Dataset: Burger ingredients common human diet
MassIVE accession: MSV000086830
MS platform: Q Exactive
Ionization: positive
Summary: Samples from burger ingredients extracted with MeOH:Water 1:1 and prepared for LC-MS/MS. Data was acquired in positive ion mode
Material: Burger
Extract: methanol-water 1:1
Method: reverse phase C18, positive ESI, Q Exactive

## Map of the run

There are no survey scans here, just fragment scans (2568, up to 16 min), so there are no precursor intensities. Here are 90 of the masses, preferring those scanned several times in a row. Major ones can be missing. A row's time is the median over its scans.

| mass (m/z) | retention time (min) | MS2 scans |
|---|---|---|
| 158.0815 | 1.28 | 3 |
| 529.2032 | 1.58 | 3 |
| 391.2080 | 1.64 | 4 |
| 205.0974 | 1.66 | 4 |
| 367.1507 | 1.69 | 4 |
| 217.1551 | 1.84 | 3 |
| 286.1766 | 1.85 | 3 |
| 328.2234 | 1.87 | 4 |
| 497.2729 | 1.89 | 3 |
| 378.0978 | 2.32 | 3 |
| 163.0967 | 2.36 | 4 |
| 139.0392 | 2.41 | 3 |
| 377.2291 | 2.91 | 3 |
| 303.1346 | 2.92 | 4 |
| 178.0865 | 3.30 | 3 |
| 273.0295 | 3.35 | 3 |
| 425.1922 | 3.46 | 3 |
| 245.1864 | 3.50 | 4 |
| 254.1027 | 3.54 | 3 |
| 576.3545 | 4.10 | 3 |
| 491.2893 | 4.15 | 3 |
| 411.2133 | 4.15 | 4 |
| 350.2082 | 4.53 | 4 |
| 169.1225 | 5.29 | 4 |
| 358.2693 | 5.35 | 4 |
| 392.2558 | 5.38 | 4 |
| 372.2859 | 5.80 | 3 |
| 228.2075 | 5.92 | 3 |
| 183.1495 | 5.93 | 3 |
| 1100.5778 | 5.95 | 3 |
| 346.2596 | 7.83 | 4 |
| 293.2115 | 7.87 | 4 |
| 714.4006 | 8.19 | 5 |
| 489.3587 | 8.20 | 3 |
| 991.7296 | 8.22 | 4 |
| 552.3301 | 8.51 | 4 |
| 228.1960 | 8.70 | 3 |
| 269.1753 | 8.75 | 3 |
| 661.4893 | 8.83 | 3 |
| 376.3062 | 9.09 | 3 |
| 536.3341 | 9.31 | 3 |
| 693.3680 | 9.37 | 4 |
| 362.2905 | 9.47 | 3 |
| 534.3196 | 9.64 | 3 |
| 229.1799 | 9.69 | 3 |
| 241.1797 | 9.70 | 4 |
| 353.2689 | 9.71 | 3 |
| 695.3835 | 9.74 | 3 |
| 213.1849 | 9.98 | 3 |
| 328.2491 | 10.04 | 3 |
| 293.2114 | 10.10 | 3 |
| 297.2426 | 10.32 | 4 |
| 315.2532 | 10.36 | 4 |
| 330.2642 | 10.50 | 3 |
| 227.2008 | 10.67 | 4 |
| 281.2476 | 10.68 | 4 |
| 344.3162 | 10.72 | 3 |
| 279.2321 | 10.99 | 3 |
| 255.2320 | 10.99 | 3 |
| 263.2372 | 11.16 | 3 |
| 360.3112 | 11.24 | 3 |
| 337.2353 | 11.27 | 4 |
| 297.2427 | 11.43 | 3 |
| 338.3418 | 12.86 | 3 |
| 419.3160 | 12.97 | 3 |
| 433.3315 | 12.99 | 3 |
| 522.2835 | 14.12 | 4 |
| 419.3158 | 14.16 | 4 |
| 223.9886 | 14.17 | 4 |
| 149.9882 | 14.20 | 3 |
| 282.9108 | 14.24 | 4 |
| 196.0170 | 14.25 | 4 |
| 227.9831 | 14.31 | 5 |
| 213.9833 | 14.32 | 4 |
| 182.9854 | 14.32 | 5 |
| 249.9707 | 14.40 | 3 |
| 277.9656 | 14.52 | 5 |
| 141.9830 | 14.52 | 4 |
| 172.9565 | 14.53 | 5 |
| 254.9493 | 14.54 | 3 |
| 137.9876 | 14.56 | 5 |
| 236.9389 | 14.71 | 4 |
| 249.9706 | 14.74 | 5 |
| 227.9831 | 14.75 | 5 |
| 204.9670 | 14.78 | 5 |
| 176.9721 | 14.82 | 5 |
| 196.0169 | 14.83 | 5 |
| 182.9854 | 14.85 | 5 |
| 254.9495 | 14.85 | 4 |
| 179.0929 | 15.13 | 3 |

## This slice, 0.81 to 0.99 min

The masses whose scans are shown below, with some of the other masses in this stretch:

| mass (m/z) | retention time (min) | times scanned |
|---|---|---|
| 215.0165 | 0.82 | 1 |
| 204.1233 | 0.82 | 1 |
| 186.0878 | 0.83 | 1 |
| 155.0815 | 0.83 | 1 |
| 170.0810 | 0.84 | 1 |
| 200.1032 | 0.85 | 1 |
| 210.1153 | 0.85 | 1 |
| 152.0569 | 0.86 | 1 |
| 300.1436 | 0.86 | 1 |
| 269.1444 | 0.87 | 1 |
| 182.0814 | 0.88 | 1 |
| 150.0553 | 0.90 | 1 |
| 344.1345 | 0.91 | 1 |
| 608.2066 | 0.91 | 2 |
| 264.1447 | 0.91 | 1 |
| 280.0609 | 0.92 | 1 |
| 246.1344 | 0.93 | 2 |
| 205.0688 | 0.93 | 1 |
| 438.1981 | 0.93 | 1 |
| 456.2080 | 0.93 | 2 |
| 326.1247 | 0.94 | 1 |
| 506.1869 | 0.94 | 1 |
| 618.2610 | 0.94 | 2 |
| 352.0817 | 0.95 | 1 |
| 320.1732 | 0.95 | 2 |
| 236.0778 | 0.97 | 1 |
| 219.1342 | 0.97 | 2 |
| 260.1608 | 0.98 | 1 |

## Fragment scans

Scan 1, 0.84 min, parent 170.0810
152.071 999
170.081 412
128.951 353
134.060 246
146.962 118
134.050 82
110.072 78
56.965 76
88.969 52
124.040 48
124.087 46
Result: Ion C8H12NO3+, likely [M+H]+ of C8H11NO3; structure open. Confidence 0.89.
Chance of each structure for C8H11NO3 [M+H]+:
  pyridoxine, Cc1ncc(CO)c(CO)c1O (26%)
  2,5-bis(hydroxymethyl)-4-methylpyridin-3-ol, Cc1c(CO)cnc(CO)c1O (4%)
  not listed (70%)
Peak formulas, by exact mass:
  170.081 C8H12NO3+ (precursor)
  152.071 C8H10NO2+ (H2O lost)
  134.060 C8H8NO+ (2 H2O lost)
  124.040 C6H6NO2+ (C2H6O lost)

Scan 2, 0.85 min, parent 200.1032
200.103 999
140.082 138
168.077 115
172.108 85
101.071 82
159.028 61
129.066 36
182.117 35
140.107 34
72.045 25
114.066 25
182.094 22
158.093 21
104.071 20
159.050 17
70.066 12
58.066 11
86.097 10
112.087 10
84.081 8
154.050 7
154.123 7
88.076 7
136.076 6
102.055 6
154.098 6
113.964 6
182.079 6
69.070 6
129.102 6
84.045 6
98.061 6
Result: Composition C8H14N3O3+; not identified further. Confidence 0.95.
Peak formulas, by exact mass:
  200.103 C8H14N3O3+ (precursor)
  172.108 C7H14N3O2+ (CO lost)
  168.077 C7H10N3O2+ (CH4O lost)
  158.093 C6H12N3O2+ (C2H2O lost)
  154.098 C7H12N3O+ (CH2O2 lost)
  154.050 C7H8NO3+ (CH6N2 lost)
  140.082 C6H10N3O+ (C2H4O2 lost)
  129.102 C6H13N2O+ (C2HNO2 lost)
  129.066 C5H9N2O2+ (C3H5NO lost)
  114.066 C4H8N3O+ (C4H6O2 lost)
  112.087 C5H10N3+ (C3H4O3 lost)
  104.071 C4H10NO2+ (C4H4N2O lost)
  102.055 C4H8NO2+ (C4H6N2O lost)
  101.071 C4H9N2O+ (C4H5NO2 lost)
  98.061 C5H8NO+
  88.076 C4H10NO+
  86.097 C5H12N+
  84.081 C5H10N+
  84.045 C4H6NO+
  72.045 C3H6NO+
  70.066 C4H8N+
  69.070 C5H9+
  58.066 C3H8N+

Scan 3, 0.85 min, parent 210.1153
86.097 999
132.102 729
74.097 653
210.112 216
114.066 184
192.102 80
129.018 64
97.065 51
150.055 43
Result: Tentative formulas, best first: C8H20NO3S+, score 0.66. Top candidate: [M+H]+ of C8H19NO3S. Assuming C8H20NO3S+: peaks explained: 132.102 C6H14NO2+, 97.065 C6H9O+, 86.097 C5H12N+, 74.097 C4H12N+.

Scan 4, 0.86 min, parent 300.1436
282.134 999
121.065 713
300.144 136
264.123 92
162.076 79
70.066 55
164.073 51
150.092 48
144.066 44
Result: Ion C14H22NO6+, likely [M+H]+ of C14H21NO6; structure open. Confidence 0.98.
Chance of each structure for C14H21NO6 [M+H]+:
  Oc1ccc(CCNCC2(O)OCC(O)C(O)C2O)cc1 (in silico) (6%)
  OCC1OC(O)(CNCCc2ccc(O)cc2)C(O)C1O (in silico) (5%)
  not listed (89%)
Peak formulas, by exact mass:
  300.144 C14H22NO6+ (precursor)
  282.134 C14H20NO5+ (H2O lost)
  264.123 C14H18NO4+ (2 H2O lost)
  162.076 C6H12NO4+
  150.092 C9H12NO+
  144.066 C6H10NO3+
  121.065 C8H9O+
  70.066 C4H8N+

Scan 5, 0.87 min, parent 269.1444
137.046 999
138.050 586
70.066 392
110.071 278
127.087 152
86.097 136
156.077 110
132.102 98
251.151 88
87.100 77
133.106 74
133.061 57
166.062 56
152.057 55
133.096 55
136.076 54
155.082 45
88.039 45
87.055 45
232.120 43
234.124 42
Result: By mass alone: 137.046 C5H5N4O+, 136.076 C8H10NO+, 127.087 C6H11N2O+, 110.071 C5H8N3+, 86.097 C5H12N+, 70.066 C4H8N+.

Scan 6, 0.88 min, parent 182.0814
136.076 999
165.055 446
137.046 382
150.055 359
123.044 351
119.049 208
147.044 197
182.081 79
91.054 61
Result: Composition C9H12NO3+; not identified further. Confidence 1.00.
Peak formulas, by exact mass:
  182.081 C9H12NO3+ (precursor)
  165.055 C9H9O3+ (NH3 lost)
  150.055 C8H8NO2+ (CH4O lost)
  147.044 C9H7O2+ (H2O + NH3 lost)
  136.076 C8H10NO+ (CH2O2 lost)
  123.044 C7H7O2+ (C2H5NO lost)
  119.049 C8H7O+ (CH5NO2 lost)
  91.054 C7H7+ (C2H5NO3 lost)

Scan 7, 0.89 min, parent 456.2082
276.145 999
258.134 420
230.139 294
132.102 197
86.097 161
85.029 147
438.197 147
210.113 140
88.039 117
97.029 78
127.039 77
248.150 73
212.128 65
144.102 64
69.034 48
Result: Composition C18H34NO12+; not identified further. Confidence 1.00.
Peak formulas, by exact mass:
  438.197 C18H32NO11+ (H2O lost)
  276.145 C12H22NO6+
  258.134 C12H20NO5+
  248.150 C11H22NO5+
  230.139 C11H20NO4+
  212.128 C11H18NO3+
  210.113 C11H16NO3+
  144.102 C7H14NO2+
  132.102 C6H14NO2+
  127.039 C6H7O3+
  97.029 C5H5O2+
  88.039 C3H6NO2+
  86.097 C5H12N+
  85.029 C4H5O2+
  69.034 C4H5O+

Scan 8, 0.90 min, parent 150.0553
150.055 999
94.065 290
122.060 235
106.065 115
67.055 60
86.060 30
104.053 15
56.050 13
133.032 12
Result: Composition C8H8NO2+; not identified further. Confidence 1.00. Likely class: Pyridines and derivatives. May be an in-source fragment.
Peak formulas, by exact mass:
  150.055 C8H8NO2+ (precursor)
  122.060 C7H8NO+ (CO lost)
  106.065 C7H8N+ (CO2 lost)
  94.065 C6H8N+ (C2O2 lost)
  67.055 C5H7+ (C3HNO2 lost)

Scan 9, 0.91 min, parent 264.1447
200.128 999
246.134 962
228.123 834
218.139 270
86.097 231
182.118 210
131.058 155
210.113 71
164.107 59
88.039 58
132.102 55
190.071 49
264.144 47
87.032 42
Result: Level 3: related to the [M+H]+ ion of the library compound, CC(C)CC(NC(C=O)C(O)C(O)C(O)CO)C(=O)O, with -CH2O (-30.0106 Da). Ion C11H22NO6+, neutral C11H21NO6. The scaffold is a hypothesis.
Peak formulas, by exact mass:
  264.144 C11H22NO6+ (precursor)
  246.134 C11H20NO5+ (H2O lost)
  228.123 C11H18NO4+ (2 H2O lost)
  218.139 C10H20NO4+ (CH2O2 lost)
  210.113 C11H16NO3+ (3 H2O lost)
  200.128 C10H18NO3+ (CH2O2 + H2O lost)
  190.071 C7H12NO5+ (C4H10O lost)
  182.118 C10H16NO2+
  164.107 C10H14NO+
  132.102 C6H14NO2+
  88.039 C3H6NO2+
  86.097 C5H12N+

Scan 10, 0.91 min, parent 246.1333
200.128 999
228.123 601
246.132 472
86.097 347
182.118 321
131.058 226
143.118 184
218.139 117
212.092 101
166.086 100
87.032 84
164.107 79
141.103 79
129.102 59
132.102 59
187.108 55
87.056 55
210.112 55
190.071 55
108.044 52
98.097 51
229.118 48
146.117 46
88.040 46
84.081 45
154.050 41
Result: Elutes with scan 9, and together they fit one molecule, C11H21NO6, as [M+H]+ there and [M+H-H2O]+ here. That would make the ion C11H20NO5+.
Peak formulas, by exact mass:
  246.132 C11H20NO5+ (precursor)
  228.123 C11H18NO4+ (H2O lost)
  218.139 C10H20NO4+ (CO lost)
  212.092 C10H14NO4+
  210.112 C11H16NO3+ (2 H2O lost)
  200.128 C10H18NO3+ (CH2O2 lost)
  190.071 C7H12NO5+ (C4H8 lost)
  182.118 C10H16NO2+ (CH2O2 + H2O lost)
  166.086 C9H12NO2+
  164.107 C10H14NO+
  146.117 C7H16NO2+
  132.102 C6H14NO2+
  108.044 C6H6NO+
  98.097 C6H12N+
  88.040 C3H6NO2+
  86.097 C5H12N+
  84.081 C5H10N+

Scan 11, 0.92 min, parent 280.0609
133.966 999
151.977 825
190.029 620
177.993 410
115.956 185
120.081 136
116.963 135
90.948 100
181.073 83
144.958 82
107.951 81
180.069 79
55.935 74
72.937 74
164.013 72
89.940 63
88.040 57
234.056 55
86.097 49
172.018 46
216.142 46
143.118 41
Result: Likely inorganic or metal-containing ion. Confidence 0.80.

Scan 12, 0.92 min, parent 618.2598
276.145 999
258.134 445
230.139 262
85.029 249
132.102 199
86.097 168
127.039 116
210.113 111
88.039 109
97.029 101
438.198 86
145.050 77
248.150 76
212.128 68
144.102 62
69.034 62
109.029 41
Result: Ion C24H44NO17+, likely [M+H]+ of C24H43NO17; structure open. Confidence 0.98.
Peak formulas, by exact mass:
  438.198 C18H32NO11+
  276.145 C12H22NO6+
  258.134 C12H20NO5+
  248.150 C11H22NO5+
  230.139 C11H20NO4+
  212.128 C11H18NO3+
  210.113 C11H16NO3+
  145.050 C6H9O4+
  144.102 C7H14NO2+
  132.102 C6H14NO2+
  127.039 C6H7O3+
  109.029 C6H5O2+
  97.029 C5H5O2+
  88.039 C3H6NO2+
  86.097 C5H12N+
  85.029 C4H5O2+
  69.034 C4H5O+

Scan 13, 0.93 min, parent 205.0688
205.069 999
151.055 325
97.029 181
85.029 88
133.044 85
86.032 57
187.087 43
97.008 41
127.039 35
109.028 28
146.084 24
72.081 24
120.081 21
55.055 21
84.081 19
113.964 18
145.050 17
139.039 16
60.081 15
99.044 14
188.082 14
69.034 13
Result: Best ion formula, uncertain: C6H14NaO6+. This scan alone may not settle the call.

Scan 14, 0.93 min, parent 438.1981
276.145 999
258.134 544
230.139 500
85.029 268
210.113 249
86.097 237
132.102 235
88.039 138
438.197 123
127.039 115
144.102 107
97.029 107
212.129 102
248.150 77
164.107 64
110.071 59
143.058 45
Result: Composition C18H32NO11+; not identified further. Confidence 0.92.
Chance of each structure for C18H33NO12 [M+H-H2O]+:
  CC(C)CC(NCC1(O)OC(CO)C(OC2OC(CO)C(O)C(O)C2O)C1O)C(=O)O (10%)
  CC(C)CC(NCC1(O)OCC(O)C(OC2OC(CO)C(O)C(O)C2O)C1O)C(=O)O (4%)
  not listed (86%)
Peak formulas, by exact mass:
  438.197 C18H32NO11+ (precursor)
  276.145 C12H22NO6+
  258.134 C12H20NO5+
  248.150 C11H22NO5+
  230.139 C11H20NO4+
  212.129 C11H18NO3+
  210.113 C11H16NO3+
  164.107 C10H14NO+
  144.102 C7H14NO2+
  132.102 C6H14NO2+
  127.039 C6H7O3+
  97.029 C5H5O2+
  88.039 C3H6NO2+
  86.097 C5H12N+
  85.029 C4H5O2+

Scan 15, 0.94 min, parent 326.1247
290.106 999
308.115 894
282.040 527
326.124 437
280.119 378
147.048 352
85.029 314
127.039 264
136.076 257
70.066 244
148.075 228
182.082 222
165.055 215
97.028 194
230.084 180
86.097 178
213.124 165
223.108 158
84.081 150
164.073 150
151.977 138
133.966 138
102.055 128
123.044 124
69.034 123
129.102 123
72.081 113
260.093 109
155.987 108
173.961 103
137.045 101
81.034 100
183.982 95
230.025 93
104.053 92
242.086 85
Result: Best ion formula, uncertain: C15H20NO7+. Another ion of the same compound would help confirm this.

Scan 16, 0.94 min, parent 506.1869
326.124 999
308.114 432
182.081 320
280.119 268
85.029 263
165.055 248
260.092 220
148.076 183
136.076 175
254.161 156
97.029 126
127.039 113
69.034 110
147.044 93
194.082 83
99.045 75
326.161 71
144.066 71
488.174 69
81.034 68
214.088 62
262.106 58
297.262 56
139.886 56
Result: Composition C21H32NO13+; not identified further. Confidence 1.00.
Peak formulas, by exact mass:
  326.161 C16H24NO6+
  326.124 C15H20NO7+
  308.114 C15H18NO6+
  280.119 C14H18NO5+
  260.092 C14H14NO4+
  254.161 C10H24NO6+
  194.082 C10H12NO3+
  182.081 C9H12NO3+
  165.055 C9H9O3+
  148.076 C9H10NO+
  147.044 C9H7O2+
  144.066 C6H10NO3+
  136.076 C8H10NO+
  127.039 C6H7O3+
  99.045 C5H7O2+
  97.029 C5H5O2+
  85.029 C4H5O2+
  81.034 C5H5O+
  69.034 C4H5O+

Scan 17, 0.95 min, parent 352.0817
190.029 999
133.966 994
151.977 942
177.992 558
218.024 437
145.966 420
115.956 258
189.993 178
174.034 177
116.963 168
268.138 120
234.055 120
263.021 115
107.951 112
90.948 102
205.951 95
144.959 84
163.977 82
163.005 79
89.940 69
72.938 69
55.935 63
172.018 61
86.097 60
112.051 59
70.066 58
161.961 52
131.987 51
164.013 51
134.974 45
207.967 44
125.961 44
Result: Reads as iron adduct ion (FeC12H24O8+). Confidence 0.87.

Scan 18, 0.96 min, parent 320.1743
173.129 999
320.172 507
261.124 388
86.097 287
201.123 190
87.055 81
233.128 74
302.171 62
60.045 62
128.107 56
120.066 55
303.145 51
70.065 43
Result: By mass alone: 173.129 C8H17N2O2+, 128.107 C7H14NO+, 120.066 C4H10NO3+, 87.055 C3H7N2O+, 86.097 C5H12N+, 60.045 C2H6NO+.

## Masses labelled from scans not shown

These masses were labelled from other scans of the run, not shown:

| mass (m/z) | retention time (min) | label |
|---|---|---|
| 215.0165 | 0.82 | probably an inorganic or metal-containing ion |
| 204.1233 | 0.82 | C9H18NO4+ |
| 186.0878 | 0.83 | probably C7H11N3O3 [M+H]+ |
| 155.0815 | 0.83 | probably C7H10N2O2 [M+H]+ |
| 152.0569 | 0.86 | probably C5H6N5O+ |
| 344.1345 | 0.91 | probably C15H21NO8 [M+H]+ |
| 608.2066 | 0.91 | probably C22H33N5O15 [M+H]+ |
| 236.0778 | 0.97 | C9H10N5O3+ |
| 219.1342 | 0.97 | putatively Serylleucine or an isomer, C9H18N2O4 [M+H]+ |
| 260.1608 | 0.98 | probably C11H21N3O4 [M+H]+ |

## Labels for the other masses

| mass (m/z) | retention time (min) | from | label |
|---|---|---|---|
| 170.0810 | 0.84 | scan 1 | probably C8H11NO3 [M+H]+ |
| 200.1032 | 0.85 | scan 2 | C8H14N3O3+ |
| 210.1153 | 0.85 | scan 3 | unlabelled |
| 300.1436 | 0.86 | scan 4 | probably C14H21NO6 [M+H]+ |
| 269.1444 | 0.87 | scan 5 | unlabelled |
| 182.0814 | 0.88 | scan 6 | C9H12NO3+ |
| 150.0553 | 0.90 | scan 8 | C8H8NO2+ |
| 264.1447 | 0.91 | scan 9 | probably C11H21NO6 [M+H]+ |
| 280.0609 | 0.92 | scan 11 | probably an inorganic or metal-containing ion |
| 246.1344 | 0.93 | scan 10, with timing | probably [M+H-H2O]+ of the molecule that gives 264.1447 (C11H21NO6) |
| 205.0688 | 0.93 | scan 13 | tentatively C6H14NaO6+ |
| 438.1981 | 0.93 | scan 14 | C18H32NO11+ |
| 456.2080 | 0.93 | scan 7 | C18H34NO12+ |
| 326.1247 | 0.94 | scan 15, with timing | probably [M+H-H2O]+ of the molecule that gives 344.1345 (C15H21NO8) |
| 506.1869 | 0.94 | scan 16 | C21H32NO13+ |
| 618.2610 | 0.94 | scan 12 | probably C24H43NO17 [M+H]+ |
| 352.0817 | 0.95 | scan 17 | probably an iron adduct ion |
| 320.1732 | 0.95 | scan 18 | unlabelled |

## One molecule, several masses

- At 0.91 min, 2 masses probably come from one molecule, C15H21NO8: 344.1345 [M+H]+ and 326.1247 [M+H-H2O]+.
- At 0.91 min, 2 masses probably come from one molecule, C11H21NO6: 264.1447 [M+H]+ and 246.1344 [M+H-H2O]+.